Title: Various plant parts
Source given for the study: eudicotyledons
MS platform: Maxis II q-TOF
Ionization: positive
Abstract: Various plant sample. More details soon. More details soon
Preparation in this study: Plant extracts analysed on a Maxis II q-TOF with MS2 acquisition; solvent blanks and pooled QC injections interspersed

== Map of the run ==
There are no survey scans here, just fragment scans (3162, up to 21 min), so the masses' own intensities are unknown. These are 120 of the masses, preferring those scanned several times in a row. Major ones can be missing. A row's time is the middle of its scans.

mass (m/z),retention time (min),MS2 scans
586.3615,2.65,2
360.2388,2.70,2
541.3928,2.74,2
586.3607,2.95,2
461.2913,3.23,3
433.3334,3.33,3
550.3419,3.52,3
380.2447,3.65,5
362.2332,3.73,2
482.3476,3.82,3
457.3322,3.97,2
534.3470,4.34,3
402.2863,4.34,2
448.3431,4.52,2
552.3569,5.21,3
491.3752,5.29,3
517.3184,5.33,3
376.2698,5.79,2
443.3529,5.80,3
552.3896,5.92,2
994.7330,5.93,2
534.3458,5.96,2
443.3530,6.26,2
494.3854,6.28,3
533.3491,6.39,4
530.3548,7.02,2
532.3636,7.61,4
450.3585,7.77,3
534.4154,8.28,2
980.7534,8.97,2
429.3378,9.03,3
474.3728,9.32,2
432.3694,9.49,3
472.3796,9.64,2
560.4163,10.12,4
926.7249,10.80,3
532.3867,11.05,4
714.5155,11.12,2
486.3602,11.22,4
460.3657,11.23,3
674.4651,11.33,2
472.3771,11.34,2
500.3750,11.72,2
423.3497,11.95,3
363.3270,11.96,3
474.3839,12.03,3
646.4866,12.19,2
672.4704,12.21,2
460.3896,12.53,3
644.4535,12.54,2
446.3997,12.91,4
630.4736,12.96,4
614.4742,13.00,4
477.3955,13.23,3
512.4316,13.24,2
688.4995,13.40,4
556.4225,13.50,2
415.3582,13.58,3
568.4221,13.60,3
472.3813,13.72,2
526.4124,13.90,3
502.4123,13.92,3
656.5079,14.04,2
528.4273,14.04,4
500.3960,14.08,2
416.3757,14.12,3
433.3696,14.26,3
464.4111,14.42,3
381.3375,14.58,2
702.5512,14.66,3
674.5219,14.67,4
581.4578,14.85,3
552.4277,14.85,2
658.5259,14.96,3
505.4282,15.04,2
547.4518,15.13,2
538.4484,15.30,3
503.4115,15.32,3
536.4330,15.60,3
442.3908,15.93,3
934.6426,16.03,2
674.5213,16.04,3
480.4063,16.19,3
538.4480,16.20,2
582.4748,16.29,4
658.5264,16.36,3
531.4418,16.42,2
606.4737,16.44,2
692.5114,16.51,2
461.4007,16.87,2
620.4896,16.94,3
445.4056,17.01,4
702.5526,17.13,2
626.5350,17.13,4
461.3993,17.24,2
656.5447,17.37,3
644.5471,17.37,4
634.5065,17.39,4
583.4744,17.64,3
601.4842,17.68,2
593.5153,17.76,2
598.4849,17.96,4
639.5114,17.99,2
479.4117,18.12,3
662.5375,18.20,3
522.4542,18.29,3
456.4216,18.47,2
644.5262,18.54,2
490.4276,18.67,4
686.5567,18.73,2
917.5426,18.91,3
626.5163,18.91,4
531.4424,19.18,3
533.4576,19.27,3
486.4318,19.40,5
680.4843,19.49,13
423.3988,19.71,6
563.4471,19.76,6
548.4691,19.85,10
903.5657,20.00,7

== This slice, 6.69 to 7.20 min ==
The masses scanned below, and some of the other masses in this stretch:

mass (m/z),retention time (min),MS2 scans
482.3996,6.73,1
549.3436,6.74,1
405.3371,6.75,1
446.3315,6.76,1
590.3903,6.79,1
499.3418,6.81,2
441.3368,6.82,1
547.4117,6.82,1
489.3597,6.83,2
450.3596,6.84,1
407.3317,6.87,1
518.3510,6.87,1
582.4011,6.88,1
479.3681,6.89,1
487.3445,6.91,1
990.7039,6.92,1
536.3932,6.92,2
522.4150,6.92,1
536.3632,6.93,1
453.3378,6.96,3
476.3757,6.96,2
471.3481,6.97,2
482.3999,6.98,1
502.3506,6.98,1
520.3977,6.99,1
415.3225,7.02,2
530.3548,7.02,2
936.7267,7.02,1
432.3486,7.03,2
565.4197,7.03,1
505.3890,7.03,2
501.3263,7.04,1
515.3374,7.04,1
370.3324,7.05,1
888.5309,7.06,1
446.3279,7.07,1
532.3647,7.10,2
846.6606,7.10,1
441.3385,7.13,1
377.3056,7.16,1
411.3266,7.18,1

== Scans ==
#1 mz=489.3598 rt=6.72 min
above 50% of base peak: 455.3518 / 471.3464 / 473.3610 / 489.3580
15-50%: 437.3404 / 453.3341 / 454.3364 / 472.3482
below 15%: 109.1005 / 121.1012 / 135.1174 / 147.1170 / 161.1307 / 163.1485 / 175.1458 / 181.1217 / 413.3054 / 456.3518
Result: Ion formula C30H49O5+; adduct and structure open.

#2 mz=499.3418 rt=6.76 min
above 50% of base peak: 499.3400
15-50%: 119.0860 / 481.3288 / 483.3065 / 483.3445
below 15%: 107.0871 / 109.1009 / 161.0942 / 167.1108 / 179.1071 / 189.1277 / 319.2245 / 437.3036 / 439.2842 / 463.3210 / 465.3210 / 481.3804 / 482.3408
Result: Tentative composition C31H47O5+. Possibly formed in the source.

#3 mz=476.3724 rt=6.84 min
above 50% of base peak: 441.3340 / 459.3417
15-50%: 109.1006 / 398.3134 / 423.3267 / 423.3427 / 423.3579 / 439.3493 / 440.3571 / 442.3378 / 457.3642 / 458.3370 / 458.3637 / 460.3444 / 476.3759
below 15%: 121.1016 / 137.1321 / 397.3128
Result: Ion formula C29H50NO4+; adduct and structure open. A better scan would help confirm this.

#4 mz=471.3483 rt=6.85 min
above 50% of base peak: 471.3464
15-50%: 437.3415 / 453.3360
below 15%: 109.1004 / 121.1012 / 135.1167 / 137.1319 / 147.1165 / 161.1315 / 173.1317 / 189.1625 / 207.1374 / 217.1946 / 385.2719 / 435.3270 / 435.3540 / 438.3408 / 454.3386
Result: Ion formula C30H47O4+; adduct and structure open.

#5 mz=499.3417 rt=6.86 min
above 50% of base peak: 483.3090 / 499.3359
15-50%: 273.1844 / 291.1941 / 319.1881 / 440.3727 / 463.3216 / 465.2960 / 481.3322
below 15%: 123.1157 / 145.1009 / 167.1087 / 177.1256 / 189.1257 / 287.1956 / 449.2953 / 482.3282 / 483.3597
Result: Neutral losses: H2O to 481.3322, 2 H2O to 463.3216.

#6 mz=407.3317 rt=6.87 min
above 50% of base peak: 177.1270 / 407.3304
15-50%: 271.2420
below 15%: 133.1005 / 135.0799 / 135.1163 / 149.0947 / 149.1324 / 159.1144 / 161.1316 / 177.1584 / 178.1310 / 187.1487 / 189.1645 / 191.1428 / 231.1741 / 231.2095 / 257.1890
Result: Tentative composition C29H43O+.
Assigned peaks:
135.0799 = C9H11O+
177.1270 = C12H17O+
187.1487 = C14H19+
189.1645 = C14H21+
191.1428 = C13H19O+
231.1741 = C16H23O+
271.2420 = C20H31+
407.3304 = C29H43O+ (precursor)

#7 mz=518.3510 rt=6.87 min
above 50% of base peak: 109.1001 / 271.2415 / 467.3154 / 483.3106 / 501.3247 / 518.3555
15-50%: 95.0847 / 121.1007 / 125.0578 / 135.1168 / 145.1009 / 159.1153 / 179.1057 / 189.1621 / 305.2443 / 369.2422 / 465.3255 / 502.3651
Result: Neutral losses: NH3 to 501.3247.

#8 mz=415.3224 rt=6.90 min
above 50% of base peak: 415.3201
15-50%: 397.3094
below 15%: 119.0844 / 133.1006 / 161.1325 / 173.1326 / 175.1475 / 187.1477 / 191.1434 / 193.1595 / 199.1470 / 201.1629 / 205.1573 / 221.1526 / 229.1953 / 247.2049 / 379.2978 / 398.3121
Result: Ion formula C27H43O3+; adduct and structure open. A better scan would help confirm this.
Assigned peaks:
173.1326 = C13H17+
187.1477 = C14H19+
191.1434 = C13H19O+
193.1595 = C13H21O+
229.1953 = C17H25+
397.3094 = C27H41O2+
415.3201 = C27H43O3+ (precursor)

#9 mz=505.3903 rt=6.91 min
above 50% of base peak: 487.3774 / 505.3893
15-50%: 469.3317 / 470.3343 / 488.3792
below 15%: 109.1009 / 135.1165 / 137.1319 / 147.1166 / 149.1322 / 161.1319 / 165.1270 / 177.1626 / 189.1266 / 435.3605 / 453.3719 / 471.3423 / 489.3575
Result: Tentative composition C31H53O5+.

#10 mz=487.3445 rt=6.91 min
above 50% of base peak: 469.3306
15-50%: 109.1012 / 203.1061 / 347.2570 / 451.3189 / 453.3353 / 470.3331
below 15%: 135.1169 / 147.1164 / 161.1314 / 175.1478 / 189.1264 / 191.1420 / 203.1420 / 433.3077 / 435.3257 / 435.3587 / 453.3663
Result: Ion formula C30H47O5+; adduct and structure open.
Assigned peaks:
109.1012 = C8H13+
203.1061 = C13H15O2+
469.3306 = C30H45O4+

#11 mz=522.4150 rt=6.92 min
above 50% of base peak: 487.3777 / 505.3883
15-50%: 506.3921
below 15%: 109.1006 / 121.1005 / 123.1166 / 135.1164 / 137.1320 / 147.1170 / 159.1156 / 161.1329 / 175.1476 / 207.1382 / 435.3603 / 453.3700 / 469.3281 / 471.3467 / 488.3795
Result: Tentative composition C31H56NO5+.
Assigned peaks:
109.1006 = C8H13+
137.1320 = C10H17+
207.1382 = C13H19O2+
487.3777 = C31H51O4+
505.3883 = C31H53O5+

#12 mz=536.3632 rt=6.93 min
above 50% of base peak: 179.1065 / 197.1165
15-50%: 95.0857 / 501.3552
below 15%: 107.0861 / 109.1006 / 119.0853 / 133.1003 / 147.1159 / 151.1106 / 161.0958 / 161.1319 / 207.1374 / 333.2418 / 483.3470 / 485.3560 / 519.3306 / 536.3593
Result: Low-mass fragments fit 119.0853 C9H11+, 107.0861 C8H11+, 95.0857 C7H11+.

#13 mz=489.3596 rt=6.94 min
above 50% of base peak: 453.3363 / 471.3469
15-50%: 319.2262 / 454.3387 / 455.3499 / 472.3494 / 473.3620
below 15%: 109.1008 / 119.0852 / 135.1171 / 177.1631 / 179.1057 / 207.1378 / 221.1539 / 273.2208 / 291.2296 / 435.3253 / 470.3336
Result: Ion formula C30H49O5+; adduct and structure open.
Assigned peaks:
109.1008 = C8H13+
119.0852 = C9H11+
207.1378 = C13H19O2+
221.1539 = C14H21O2+
273.2208 = C19H29O+
319.2262 = C20H31O3+
435.3253 = C30H43O2+
453.3363 = C30H45O3+
471.3469 = C30H47O4+

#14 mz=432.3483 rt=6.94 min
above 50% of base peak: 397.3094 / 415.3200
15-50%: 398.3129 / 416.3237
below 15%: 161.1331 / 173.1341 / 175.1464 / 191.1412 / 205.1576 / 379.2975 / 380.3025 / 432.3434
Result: C27H46NO3+; most likely C27H42O3 as [M+NH4]+. No structure assigned.
Assigned peaks:
397.3094 = C27H41O2+
415.3200 = C27H43O3+

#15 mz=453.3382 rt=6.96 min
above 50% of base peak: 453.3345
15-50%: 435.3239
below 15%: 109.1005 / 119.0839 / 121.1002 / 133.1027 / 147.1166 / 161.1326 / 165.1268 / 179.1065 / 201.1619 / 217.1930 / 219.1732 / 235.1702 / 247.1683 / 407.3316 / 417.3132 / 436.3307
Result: Neutral losses: CH2O2 to 407.3316.

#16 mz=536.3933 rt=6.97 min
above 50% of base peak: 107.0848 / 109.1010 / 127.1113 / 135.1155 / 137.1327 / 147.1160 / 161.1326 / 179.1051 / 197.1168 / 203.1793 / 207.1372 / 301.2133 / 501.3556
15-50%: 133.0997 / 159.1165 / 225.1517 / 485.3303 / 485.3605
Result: Neutral losses: H2O + NH3 to 501.3556. Low-mass fragments fit 137.1327 C10H17+, 109.1010 C8H13+.

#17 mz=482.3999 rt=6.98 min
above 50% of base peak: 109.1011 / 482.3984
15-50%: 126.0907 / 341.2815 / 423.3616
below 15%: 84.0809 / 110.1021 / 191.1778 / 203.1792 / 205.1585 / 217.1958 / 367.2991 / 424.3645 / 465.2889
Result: Low-mass fragments fit 109.1011 C8H13+, 84.0809 C5H10N+.

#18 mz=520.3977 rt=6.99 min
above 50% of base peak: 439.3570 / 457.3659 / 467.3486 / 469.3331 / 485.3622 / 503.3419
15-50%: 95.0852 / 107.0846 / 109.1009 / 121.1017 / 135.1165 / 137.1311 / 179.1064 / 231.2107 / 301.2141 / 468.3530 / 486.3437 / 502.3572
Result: Neutral losses: H2O + NH3 to 485.3622. Low-mass fragments fit 109.1009 C8H13+, 95.0852 C7H11+.

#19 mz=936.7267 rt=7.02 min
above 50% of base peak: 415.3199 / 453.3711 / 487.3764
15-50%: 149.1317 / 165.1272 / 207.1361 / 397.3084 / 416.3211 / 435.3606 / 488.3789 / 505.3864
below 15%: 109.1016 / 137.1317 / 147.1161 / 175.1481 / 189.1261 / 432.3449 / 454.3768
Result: Low-mass fragments fit 109.1016 C8H13+.

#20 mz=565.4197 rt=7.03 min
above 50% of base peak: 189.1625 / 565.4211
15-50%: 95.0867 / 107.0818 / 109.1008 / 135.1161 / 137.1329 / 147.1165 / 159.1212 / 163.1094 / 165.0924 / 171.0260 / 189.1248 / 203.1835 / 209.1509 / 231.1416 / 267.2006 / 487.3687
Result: Low-mass fragments fit 137.1329 C10H17+, 107.0818 C3H11N2O2+, 95.0867 C7H11+.

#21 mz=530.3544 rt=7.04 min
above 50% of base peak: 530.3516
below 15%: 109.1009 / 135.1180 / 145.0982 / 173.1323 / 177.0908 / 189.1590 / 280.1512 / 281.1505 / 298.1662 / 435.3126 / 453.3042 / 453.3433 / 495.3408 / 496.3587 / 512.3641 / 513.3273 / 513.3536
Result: Neutral losses: NH3 to 513.3273. Low-mass fragments fit 109.1009 C8H13+.

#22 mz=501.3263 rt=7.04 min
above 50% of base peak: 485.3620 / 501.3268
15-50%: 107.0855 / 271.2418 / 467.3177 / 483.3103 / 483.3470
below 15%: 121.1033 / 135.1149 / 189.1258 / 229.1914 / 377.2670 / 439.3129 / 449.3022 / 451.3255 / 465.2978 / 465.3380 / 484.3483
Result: Low-mass fragments fit 107.0855 C8H11+.

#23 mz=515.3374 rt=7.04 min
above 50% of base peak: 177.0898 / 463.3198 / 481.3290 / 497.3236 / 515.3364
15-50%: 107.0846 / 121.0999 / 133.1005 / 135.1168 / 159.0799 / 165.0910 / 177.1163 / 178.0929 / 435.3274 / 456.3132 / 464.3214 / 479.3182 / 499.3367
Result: Neutral losses: 2 H2O to 479.3182.

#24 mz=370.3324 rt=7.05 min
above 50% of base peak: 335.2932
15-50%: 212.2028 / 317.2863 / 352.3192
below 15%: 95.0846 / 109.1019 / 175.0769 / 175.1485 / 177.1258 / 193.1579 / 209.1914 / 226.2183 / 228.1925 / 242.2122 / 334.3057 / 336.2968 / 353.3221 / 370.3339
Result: Tentative composition C22H44NO3+.

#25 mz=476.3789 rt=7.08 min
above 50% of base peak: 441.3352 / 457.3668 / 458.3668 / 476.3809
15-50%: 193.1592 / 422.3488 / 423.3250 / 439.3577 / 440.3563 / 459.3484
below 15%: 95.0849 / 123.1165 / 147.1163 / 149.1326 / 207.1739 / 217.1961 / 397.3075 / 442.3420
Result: Neutral losses: 2 H2O to 440.3563, 3 H2O to 422.3488.

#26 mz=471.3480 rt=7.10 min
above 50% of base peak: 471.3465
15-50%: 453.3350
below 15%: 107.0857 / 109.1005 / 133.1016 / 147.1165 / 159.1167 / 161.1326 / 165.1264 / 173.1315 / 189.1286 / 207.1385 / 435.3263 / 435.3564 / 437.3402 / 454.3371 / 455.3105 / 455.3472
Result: Ion formula C30H47O4+; adduct and structure open.
Assigned peaks:
107.0857 = C8H11+
109.1005 = C8H13+
189.1286 = C13H17O+
207.1385 = C13H19O2+
435.3263 = C30H43O2+
453.3350 = C30H45O3+
471.3465 = C30H47O4+ (precursor)

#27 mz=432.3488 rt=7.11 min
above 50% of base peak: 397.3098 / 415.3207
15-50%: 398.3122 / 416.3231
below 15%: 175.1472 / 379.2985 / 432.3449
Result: Ion formula C27H46NO3+; adduct and structure open.
Assigned peaks:
379.2985 = C27H39O+
397.3098 = C27H41O2+
415.3207 = C27H43O3+
432.3449 = C27H46NO3+ (precursor)

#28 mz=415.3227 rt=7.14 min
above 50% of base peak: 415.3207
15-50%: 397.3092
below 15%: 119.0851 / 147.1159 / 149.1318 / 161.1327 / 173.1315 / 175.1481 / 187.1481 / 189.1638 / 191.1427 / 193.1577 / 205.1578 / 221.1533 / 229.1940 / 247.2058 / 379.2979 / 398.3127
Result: C27H43O3+; most likely C27H42O3 as [M+H]+. No structure assigned.
Assigned peaks:
119.0851 = C9H11+
187.1481 = C14H19+
189.1638 = C14H21+
191.1427 = C13H19O+
221.1533 = C14H21O2+
247.2058 = C17H27O+
397.3092 = C27H41O2+
415.3207 = C27H43O3+ (precursor)

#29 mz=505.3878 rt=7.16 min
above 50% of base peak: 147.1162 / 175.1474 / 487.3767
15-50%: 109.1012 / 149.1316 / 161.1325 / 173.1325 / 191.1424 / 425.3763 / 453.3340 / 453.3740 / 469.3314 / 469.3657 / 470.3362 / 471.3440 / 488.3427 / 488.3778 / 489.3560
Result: Neutral losses: H2O to 487.3767, 2 H2O to 469.3657. Low-mass fragments fit 109.1012 C8H13+.

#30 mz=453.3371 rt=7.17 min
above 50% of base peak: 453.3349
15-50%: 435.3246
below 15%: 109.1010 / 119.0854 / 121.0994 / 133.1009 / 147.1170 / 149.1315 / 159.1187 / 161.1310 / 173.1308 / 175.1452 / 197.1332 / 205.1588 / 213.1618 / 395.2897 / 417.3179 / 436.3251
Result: Ion formula C30H45O3+; adduct and structure open.
Assigned peaks:
109.1010 = C8H13+
119.0854 = C9H11+
197.1332 = C15H17+
205.1588 = C14H21O+
417.3179 = C30H41O+
435.3246 = C30H43O2+
453.3349 = C30H45O3+ (precursor)

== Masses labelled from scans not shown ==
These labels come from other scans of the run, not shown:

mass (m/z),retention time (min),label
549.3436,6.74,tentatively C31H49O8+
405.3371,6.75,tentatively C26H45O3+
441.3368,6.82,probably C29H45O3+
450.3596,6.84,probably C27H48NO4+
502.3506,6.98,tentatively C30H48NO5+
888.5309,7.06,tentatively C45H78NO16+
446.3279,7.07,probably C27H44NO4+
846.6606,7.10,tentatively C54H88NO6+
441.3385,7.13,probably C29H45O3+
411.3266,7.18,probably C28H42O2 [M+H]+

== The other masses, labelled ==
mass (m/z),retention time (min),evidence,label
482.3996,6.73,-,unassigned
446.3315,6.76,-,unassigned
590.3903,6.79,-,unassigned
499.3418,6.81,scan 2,tentatively C31H47O5+
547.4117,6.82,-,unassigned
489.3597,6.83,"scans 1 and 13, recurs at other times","probably C30H49O5+ (perhaps background, or a peak's tail)"
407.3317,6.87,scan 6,tentatively C29H43O+
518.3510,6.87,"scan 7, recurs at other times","unassigned (perhaps background, or a peak's tail)"
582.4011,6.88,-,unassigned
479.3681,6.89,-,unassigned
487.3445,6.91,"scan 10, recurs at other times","C30H47O5+ (perhaps background, or a peak's tail)"
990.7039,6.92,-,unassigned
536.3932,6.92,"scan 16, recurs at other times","unassigned (perhaps background, or a peak's tail)"
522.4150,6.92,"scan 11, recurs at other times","tentatively C31H56NO5+ (perhaps background, or a peak's tail)"
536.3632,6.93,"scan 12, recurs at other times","unassigned (perhaps background, or a peak's tail)"
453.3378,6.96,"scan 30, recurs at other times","C30H45O3+ (perhaps background, or a peak's tail)"
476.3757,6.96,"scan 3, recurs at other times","probably C29H50NO4+ (perhaps background, or a peak's tail)"
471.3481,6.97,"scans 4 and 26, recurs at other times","probably C30H47O4+ (perhaps background, or a peak's tail)"
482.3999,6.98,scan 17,unassigned
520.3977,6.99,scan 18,unassigned
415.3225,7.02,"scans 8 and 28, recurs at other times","probably C27H42O3 [M+H]+ (perhaps background, or a peak's tail)"
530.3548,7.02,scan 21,unassigned
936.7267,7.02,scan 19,unassigned
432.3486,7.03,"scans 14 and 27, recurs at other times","probably C27H42O3 [M+NH4]+ (perhaps background, or a peak's tail)"
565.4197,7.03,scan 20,unassigned
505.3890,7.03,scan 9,tentatively C31H53O5+
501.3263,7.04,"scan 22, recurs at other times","unassigned (perhaps background, or a peak's tail)"
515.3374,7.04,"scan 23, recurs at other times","unassigned (perhaps background, or a peak's tail)"
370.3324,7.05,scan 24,tentatively C22H44NO3+
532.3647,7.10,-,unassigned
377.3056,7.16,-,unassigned